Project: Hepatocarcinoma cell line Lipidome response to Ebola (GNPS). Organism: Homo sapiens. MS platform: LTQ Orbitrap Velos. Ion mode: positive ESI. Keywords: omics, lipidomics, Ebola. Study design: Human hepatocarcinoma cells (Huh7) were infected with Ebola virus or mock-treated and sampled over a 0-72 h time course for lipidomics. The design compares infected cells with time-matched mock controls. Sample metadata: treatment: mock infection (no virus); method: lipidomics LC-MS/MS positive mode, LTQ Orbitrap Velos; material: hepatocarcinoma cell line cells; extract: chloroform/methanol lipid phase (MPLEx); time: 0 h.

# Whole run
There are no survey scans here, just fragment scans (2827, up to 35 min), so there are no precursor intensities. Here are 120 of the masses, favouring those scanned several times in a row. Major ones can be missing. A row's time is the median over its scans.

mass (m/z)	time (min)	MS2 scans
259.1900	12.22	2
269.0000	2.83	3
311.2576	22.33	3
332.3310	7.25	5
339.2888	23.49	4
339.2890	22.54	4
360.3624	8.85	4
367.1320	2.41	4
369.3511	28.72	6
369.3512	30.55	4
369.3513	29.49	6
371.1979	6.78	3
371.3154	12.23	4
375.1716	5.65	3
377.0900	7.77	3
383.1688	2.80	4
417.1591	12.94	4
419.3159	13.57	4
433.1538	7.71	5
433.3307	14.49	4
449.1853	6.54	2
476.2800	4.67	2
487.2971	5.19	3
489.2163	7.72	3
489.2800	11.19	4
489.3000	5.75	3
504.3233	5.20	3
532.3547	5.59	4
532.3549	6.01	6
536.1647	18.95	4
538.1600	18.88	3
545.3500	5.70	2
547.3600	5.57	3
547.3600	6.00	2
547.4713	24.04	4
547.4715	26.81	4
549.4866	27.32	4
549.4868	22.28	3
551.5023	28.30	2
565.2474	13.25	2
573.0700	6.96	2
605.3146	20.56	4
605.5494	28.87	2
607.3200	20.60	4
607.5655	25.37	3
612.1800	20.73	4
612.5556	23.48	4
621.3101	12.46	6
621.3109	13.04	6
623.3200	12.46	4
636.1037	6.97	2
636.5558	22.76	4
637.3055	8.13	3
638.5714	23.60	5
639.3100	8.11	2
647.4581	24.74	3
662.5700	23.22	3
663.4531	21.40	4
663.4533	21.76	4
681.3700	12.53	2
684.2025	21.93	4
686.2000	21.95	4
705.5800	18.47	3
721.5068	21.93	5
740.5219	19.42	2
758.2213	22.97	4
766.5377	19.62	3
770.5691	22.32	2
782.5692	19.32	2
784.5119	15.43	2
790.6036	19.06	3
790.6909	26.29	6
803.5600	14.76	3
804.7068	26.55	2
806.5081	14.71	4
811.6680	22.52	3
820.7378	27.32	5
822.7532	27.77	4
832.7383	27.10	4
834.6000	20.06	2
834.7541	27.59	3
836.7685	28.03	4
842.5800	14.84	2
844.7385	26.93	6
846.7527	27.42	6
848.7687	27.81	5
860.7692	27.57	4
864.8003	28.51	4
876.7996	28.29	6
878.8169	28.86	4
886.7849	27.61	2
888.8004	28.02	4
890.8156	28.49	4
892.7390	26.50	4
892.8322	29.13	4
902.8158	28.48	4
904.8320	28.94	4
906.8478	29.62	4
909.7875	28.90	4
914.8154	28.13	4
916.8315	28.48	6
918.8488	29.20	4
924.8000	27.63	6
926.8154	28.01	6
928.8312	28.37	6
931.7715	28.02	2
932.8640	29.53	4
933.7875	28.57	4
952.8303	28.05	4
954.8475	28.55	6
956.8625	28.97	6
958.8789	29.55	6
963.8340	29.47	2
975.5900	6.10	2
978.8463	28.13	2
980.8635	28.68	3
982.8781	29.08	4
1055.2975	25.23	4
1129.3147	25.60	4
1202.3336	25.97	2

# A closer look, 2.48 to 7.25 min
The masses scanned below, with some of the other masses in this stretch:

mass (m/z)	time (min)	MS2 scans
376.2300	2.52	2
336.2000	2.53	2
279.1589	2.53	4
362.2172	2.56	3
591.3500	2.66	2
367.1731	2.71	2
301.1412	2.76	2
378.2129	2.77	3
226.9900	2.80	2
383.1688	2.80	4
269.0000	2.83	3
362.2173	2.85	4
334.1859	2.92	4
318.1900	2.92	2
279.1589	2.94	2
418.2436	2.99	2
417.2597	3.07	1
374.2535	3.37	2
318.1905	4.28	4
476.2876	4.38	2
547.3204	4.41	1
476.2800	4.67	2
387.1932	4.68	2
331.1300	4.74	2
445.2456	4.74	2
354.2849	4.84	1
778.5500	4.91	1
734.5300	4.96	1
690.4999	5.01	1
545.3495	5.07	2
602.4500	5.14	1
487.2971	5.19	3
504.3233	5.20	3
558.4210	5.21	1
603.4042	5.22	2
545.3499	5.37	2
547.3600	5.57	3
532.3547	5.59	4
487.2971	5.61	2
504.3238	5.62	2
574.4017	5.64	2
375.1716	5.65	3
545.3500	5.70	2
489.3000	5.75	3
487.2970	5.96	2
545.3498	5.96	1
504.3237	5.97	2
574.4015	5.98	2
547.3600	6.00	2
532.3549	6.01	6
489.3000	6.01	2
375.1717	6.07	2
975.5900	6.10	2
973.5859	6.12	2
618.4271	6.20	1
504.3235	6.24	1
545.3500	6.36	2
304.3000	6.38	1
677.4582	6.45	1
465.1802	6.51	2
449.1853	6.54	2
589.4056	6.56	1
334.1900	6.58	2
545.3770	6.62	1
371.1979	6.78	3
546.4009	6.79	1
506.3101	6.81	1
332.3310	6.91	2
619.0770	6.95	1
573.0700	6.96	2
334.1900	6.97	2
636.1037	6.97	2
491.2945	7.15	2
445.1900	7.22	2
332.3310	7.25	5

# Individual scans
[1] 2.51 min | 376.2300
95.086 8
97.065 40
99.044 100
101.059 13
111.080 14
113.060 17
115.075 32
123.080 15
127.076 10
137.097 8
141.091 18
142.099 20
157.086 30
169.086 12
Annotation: Ranked ion formulas (unconfirmed): C16H35NNaO7+ 0.68; C22H34NO2S+ 0.32. The first would be C16H35NO7 as [M+Na]+. Assuming C16H35NNaO7+: peaks explained: 169.086 C9H13O3+, 157.086 C8H13O3+, 141.091 C8H13O2+, 137.097 C9H13O+, 127.076 C7H11O2+, 123.080 C8H11O+, 115.075 C6H11O2+, 113.060 C6H9O2+, 111.080 C7H11O+, 101.059 C5H9O2+, 99.044 C5H7O2+, 97.065 C6H9O+, 95.086 C7H11+.

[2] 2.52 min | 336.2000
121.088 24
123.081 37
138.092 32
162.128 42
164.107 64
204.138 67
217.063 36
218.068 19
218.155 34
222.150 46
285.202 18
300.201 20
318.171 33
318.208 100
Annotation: By mass alone: 164.107 C10H14NO+, 162.128 C11H16N+, 138.092 C8H12NO+, 123.081 C8H11O+.

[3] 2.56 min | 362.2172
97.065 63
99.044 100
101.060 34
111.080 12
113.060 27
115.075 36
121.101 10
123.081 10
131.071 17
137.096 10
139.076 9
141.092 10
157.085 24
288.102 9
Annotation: C17H32NO7+; most likely C17H28O7 as [M+NH4]+. No structure assigned. (p = 0.78).
Assigned peaks:
97.065: C6H9O+
99.044: C5H7O2+
101.060: C5H9O2+
111.080: C7H11O+
113.060: C6H9O2+
115.075: C6H11O2+
121.101: C9H13+
123.081: C8H11O+
131.071: C6H11O3+
137.096: C9H13O+
139.076: C8H11O2+
141.092: C8H13O2+
157.085: C8H13O3+

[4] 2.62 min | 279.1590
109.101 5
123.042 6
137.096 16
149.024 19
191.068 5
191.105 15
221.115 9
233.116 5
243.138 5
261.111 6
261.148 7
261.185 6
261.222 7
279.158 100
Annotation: The ion is C16H23O4+. A better scan would help confirm this. (p = 0.98).
Assigned peaks:
109.101: C8H13+ (loss of C8H10O4)
137.096: C9H13O+ (loss of C7H10O3)
149.024: C8H5O3+ (loss of C8H18O)
243.138: C16H19O2+ (loss of 2 H2O)
261.148: C16H21O3+ (loss of H2O)
279.158: C16H23O4+ precursor
Chance of each structure for C16H22O4 [M+H]+:
Dibutyl phthalate, CCCCOC(=O)c1ccccc1C(=O)OCCCC (11%)
Octyl hydrogen phthalate, CCCCCCCCOC(=O)c1ccccc1C(=O)O (3%)
other (86%)

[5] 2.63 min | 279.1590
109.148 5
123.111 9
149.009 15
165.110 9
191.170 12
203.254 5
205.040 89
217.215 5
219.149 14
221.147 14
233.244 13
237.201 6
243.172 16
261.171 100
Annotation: The ion is C16H23O4+. A better scan would help confirm this. Much of the strong signal is not assigned to this ion.

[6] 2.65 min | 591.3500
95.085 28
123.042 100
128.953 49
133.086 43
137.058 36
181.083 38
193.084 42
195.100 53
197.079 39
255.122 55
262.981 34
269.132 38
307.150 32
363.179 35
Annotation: By mass alone: 133.086 C6H13O3+, 95.085 C7H11+. Possible markers: 133.086 (polyethylene glycol unit).

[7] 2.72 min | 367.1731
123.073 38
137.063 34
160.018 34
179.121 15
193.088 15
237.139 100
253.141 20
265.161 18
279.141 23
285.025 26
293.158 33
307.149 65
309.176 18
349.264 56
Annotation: Ion formula probably C17H28NaO7+. A better scan would help confirm this. Much of the strong signal is not assigned to this ion.

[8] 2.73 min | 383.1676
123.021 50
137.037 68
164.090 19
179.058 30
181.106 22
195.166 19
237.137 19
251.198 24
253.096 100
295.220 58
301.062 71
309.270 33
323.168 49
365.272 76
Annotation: Ion formula probably C17H28NaO8+. A better scan would help confirm this. Much of the strong signal is not assigned to this ion.

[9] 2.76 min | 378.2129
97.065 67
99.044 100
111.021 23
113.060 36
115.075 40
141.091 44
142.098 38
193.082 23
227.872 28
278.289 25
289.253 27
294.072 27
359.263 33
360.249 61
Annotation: By mass alone: 141.091 C8H13O2+, 115.075 C6H11O2+, 113.060 C6H9O2+, 99.044 C5H7O2+, 97.065 C6H9O+.

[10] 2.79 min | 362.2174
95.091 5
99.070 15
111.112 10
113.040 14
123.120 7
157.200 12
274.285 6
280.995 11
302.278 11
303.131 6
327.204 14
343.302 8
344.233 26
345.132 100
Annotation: The ion is C17H32NO7+. A better scan would help confirm this. Much of the strong signal is not assigned to this ion.

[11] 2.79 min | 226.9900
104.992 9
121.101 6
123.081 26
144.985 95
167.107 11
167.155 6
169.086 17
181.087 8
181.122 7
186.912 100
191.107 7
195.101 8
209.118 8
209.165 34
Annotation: Unassigned.

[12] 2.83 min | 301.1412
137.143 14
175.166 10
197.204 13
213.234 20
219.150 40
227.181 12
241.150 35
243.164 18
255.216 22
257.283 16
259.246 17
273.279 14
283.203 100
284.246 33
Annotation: Ion formula probably C16H22NaO4+. A better scan would help confirm this. Much of the strong signal is not assigned to this ion.

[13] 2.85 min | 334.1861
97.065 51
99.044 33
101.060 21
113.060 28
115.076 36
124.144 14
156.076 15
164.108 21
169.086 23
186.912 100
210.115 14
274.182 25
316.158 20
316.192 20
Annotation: Ion formula probably C15H28NO7+. A better scan would help confirm this.

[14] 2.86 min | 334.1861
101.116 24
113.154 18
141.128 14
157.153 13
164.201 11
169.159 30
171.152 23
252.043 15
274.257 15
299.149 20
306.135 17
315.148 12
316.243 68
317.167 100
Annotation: Ion formula probably C15H28NO7+. A better scan would help confirm this. Much of the strong signal is not assigned to this ion.

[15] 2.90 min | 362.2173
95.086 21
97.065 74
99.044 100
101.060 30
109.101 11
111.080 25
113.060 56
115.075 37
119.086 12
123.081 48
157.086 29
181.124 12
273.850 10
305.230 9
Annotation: Ion formula probably C17H32NO7+. (p = 0.59).
Assigned peaks:
95.086: C7H11+
97.065: C6H9O+
99.044: C5H7O2+
101.060: C5H9O2+
109.101: C8H13+
111.080: C7H11O+
113.060: C6H9O2+
115.075: C6H11O2+
119.086: C9H11+
123.081: C8H11O+
157.086: C8H13O3+

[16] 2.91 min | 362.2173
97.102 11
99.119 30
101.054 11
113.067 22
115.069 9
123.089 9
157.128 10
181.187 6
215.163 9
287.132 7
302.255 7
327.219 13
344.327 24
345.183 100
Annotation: The ion is C17H32NO7+. A better scan would help confirm this. Much of the strong signal is not assigned to this ion.

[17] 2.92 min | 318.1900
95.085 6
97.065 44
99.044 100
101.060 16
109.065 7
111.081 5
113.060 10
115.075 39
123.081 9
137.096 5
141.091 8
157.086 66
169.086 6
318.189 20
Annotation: C15H28NO6+; most likely C15H24O6 as [M+NH4]+. No structure assigned. (p = 0.87).
Assigned peaks:
95.085: C7H11+
97.065: C6H9O+
99.044: C5H7O2+
101.060: C5H9O2+
109.065: C7H9O+
111.081: C7H11O+
113.060: C6H9O2+
115.075: C6H11O2+
123.081: C8H11O+ (loss of C7H17NO5)
137.096: C9H13O+ (loss of C6H15NO5)
141.091: C8H13O2+ (loss of C7H15NO4)
157.086: C8H13O3+ (loss of C7H15NO3)
169.086: C9H13O3+ (loss of C6H15NO3)
318.189: C15H28NO6+ precursor
Chance of each structure for C15H24O6 [M+NH4]+:
CC=COC1C(C2COC(C)(C)O2)OC2OC(C)(C)OC21 (11%)
other (89%)

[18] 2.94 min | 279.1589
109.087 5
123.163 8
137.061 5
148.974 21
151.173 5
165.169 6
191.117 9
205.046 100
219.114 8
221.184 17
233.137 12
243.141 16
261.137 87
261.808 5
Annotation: Ion formula probably C16H23O4+. Much of the strong signal is not assigned to this ion.

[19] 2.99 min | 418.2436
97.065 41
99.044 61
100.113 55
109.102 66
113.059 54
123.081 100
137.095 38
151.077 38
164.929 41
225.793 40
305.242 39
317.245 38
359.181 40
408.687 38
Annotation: Ion formula probably C20H36NO8+.

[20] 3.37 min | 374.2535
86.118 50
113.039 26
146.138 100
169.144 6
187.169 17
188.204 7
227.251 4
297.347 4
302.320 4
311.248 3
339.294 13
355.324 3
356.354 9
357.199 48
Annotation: By mass alone: 169.144 C8H17N4+, 113.039 C9H5+.

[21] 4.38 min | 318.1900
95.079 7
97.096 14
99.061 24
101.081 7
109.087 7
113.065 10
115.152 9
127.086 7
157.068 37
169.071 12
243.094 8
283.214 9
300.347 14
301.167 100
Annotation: Ion formula probably C15H28NO6+. A better scan would help confirm this.

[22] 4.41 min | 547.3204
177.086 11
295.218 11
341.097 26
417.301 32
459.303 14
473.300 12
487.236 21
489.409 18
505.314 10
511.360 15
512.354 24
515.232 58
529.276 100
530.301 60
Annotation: Not annotated.

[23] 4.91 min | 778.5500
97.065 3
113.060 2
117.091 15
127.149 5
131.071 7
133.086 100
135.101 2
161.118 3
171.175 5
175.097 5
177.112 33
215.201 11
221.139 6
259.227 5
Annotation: By mass alone: 171.175 C11H23O+, 133.086 C6H13O3+, 131.071 C6H11O3+, 127.149 C9H19+, 117.091 C6H13O2+. Possible markers: 133.086 (polyethylene glycol unit).

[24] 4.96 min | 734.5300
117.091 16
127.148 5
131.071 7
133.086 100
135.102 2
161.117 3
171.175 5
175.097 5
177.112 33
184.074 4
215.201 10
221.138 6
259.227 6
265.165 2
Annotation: By mass alone: 171.175 C11H23O+, 133.086 C6H13O3+, 131.071 C6H11O3+, 117.091 C6H13O2+. Possible markers: 133.086 (polyethylene glycol unit). Ranked ion formulas (unconfirmed): C39H77NO9P+ 0.22.

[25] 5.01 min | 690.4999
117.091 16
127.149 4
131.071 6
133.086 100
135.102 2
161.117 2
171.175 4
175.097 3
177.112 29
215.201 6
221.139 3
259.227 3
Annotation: [M+NH4]+ of C33H68O13; best candidate, uncertain: CCCCCCCCCOCCOCCOCCOCCOCCOCCOCCOCCOCCOCCOCCOCCO. (p = 0.68).
Assigned peaks:
117.091: C6H13O2+
127.149: C9H19+
131.071: C6H11O3+
133.086: C6H13O3+
171.175: C11H23O+
177.112: C8H17O4+
215.201: C13H27O2+
Chance of each structure for C33H68O13 [M+NH4]+:
CCCCCCCCCOCCOCCOCCOCCOCCOCCOCCOCCOCCOCCOCCOCCO (68%)
other (32%)

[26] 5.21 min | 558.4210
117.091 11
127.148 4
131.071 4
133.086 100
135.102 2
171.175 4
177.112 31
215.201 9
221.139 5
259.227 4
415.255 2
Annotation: [M+NH4]+ of C27H56O10; best candidate, uncertain: CCCCCCCCCOCCOCCOCCOCCOCCOCCOCCOCCOCCO. (p = 0.62).
Assigned peaks:
117.091: C6H13O2+
127.148: C9H19+
133.086: C6H13O3+
171.175: C11H23O+
177.112: C8H17O4+
215.201: C13H27O2+
221.139: C10H21O5+
Chance of each structure for C27H56O10 [M+NH4]+:
CCCCCCCCCOCCOCCOCCOCCOCCOCCOCCOCCOCCO (62%)
other (38%)

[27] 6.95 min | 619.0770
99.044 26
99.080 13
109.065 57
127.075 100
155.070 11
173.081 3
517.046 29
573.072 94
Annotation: C23H23O20+ fits the precursor's mass; [M+H]+ of C23H22O20. Structure not assigned.
Assigned peaks:
99.044: C5H7O2+
99.080: C6H11O+
109.065: C7H9O+
127.075: C7H11O2+
155.070: C8H11O3+
517.046: C19H17O17+ (loss of C4H6O3)
573.072: C22H21O18+ (loss of CH2O2)

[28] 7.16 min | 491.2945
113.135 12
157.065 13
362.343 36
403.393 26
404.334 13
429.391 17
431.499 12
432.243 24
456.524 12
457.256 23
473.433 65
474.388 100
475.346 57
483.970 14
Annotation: Unknown.

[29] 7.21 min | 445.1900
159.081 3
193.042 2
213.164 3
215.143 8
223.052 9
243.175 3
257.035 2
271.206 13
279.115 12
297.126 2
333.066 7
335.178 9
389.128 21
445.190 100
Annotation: Precursor loses C4H8 to 389.128. Ranked ion formulas (unconfirmed): C21H35O6P2+ 0.25.

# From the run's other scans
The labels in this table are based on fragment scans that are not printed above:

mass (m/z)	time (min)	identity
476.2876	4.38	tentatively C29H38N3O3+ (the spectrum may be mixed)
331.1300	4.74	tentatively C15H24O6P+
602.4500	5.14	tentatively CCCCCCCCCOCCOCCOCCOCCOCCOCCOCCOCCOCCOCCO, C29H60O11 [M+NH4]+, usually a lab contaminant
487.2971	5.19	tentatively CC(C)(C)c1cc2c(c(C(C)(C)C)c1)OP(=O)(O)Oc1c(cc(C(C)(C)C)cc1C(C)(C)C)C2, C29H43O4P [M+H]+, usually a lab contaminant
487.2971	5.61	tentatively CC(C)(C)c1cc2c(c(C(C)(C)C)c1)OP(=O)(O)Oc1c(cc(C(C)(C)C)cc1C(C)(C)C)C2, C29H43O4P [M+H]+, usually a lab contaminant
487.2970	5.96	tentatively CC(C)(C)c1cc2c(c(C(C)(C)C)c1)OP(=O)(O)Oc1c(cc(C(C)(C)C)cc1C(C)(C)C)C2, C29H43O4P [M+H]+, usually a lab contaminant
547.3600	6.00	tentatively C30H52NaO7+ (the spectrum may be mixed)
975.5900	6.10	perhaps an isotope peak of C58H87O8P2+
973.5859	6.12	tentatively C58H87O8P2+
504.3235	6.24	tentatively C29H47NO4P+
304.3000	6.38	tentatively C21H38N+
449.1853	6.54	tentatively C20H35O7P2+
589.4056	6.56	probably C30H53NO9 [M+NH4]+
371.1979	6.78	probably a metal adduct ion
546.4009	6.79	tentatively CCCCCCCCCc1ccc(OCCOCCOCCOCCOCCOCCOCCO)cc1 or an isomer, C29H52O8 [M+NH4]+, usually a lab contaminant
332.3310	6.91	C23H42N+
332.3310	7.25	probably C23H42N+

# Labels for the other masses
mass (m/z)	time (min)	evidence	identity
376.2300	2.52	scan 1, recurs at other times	not assigned (perhaps background, or a peak's tail)
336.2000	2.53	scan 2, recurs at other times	not assigned (perhaps background, or a peak's tail)
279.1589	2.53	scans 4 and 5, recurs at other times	probably C16H23O4+ (perhaps background, or a peak's tail)
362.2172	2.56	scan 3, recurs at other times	probably C17H28O7 [M+NH4]+ (perhaps background, or a peak's tail)
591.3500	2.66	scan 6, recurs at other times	not assigned (perhaps background, or a peak's tail)
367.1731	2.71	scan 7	tentatively C17H28NaO7+ (the spectrum may be mixed)
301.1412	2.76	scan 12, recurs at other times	tentatively C16H22NaO4+ (the spectrum may be mixed) (perhaps background, or a peak's tail)
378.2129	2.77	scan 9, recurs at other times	not assigned (perhaps background, or a peak's tail)
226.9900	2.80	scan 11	not assigned
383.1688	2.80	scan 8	tentatively C17H28NaO8+ (the spectrum may be mixed)
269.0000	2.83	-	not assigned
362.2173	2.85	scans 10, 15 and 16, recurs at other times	probably C17H32NO7+ (the spectrum may be mixed) (perhaps background, or a peak's tail)
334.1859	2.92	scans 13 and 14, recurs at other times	tentatively C15H28NO7+ (perhaps background, or a peak's tail)
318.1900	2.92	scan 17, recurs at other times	probably C15H24O6 [M+NH4]+ (perhaps background, or a peak's tail)
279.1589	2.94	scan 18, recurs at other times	tentatively C16H23O4+ (the spectrum may be mixed) (perhaps background, or a peak's tail)
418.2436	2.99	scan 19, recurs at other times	tentatively C20H36NO8+ (perhaps background, or a peak's tail)
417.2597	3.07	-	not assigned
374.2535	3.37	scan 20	not assigned
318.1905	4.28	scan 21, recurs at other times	tentatively C15H28NO6+ (perhaps background, or a peak's tail)
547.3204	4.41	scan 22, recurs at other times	not assigned (perhaps background, or a peak's tail)
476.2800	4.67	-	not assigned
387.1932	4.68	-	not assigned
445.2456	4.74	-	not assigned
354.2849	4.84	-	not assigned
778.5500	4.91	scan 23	not assigned
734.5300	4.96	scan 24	not assigned
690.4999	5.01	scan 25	tentatively CCCCCCCCCOCCOCCOCCOCCOCCOCCOCCOCCOCCOCCOCCOCCO, C33H68O13 [M+NH4]+, usually a lab contaminant
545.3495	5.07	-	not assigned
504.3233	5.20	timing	probably [M+NH4]+ of the molecule that gives 487.2971 (C29H43O4P), usually a lab contaminant
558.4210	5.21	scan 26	tentatively CCCCCCCCCOCCOCCOCCOCCOCCOCCOCCOCCOCCO, C27H56O10 [M+NH4]+, usually a lab contaminant
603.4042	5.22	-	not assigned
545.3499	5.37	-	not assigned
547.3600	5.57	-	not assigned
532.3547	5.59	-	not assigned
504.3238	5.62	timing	probably [M+NH4]+ of the molecule that gives 487.2971 (C29H43O4P), usually a lab contaminant
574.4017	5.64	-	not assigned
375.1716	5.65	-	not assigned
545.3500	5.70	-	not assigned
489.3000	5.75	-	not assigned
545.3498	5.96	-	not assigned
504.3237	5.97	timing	probably [M+NH4]+ of the molecule that gives 487.2970 (C29H43O4P), usually a lab contaminant
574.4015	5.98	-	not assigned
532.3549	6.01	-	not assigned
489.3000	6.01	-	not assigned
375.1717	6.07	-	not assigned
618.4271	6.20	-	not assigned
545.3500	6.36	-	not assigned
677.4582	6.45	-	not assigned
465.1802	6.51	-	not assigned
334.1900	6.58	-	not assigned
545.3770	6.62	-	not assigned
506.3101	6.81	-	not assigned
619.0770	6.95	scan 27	probably C23H22O20 [M+H]+
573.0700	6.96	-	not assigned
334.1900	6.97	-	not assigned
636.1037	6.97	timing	probably [M+NH4]+ of the molecule that gives 619.0770 (C23H22O20)
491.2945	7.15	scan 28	not assigned
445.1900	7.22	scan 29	not assigned

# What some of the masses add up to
- At 5.19 min, 2 masses probably come from one molecule, tentatively CC(C)(C)c1cc2c(c(C(C)(C)C)c1)OP(=O)(O)Oc1c(cc(C(C)(C)C)cc1C(C)(C)C)C2 (C29H43O4P), usually a lab contaminant: 487.2971 [M+H]+ and 504.3233 [M+NH4]+.
- At 5.61 min, 2 masses probably come from one molecule, tentatively CC(C)(C)c1cc2c(c(C(C)(C)C)c1)OP(=O)(O)Oc1c(cc(C(C)(C)C)cc1C(C)(C)C)C2 (C29H43O4P), usually a lab contaminant: 487.2971 [M+H]+ and 504.3238 [M+NH4]+.
- At 5.96 min, 2 masses probably come from one molecule, tentatively CC(C)(C)c1cc2c(c(C(C)(C)C)c1)OP(=O)(O)Oc1c(cc(C(C)(C)C)cc1C(C)(C)C)C2 (C29H43O4P), usually a lab contaminant: 487.2970 [M+H]+ and 504.3237 [M+NH4]+.
- At 6.95 min, 2 masses probably come from one molecule, C23H22O20: 619.0770 [M+H]+ and 636.1037 [M+NH4]+.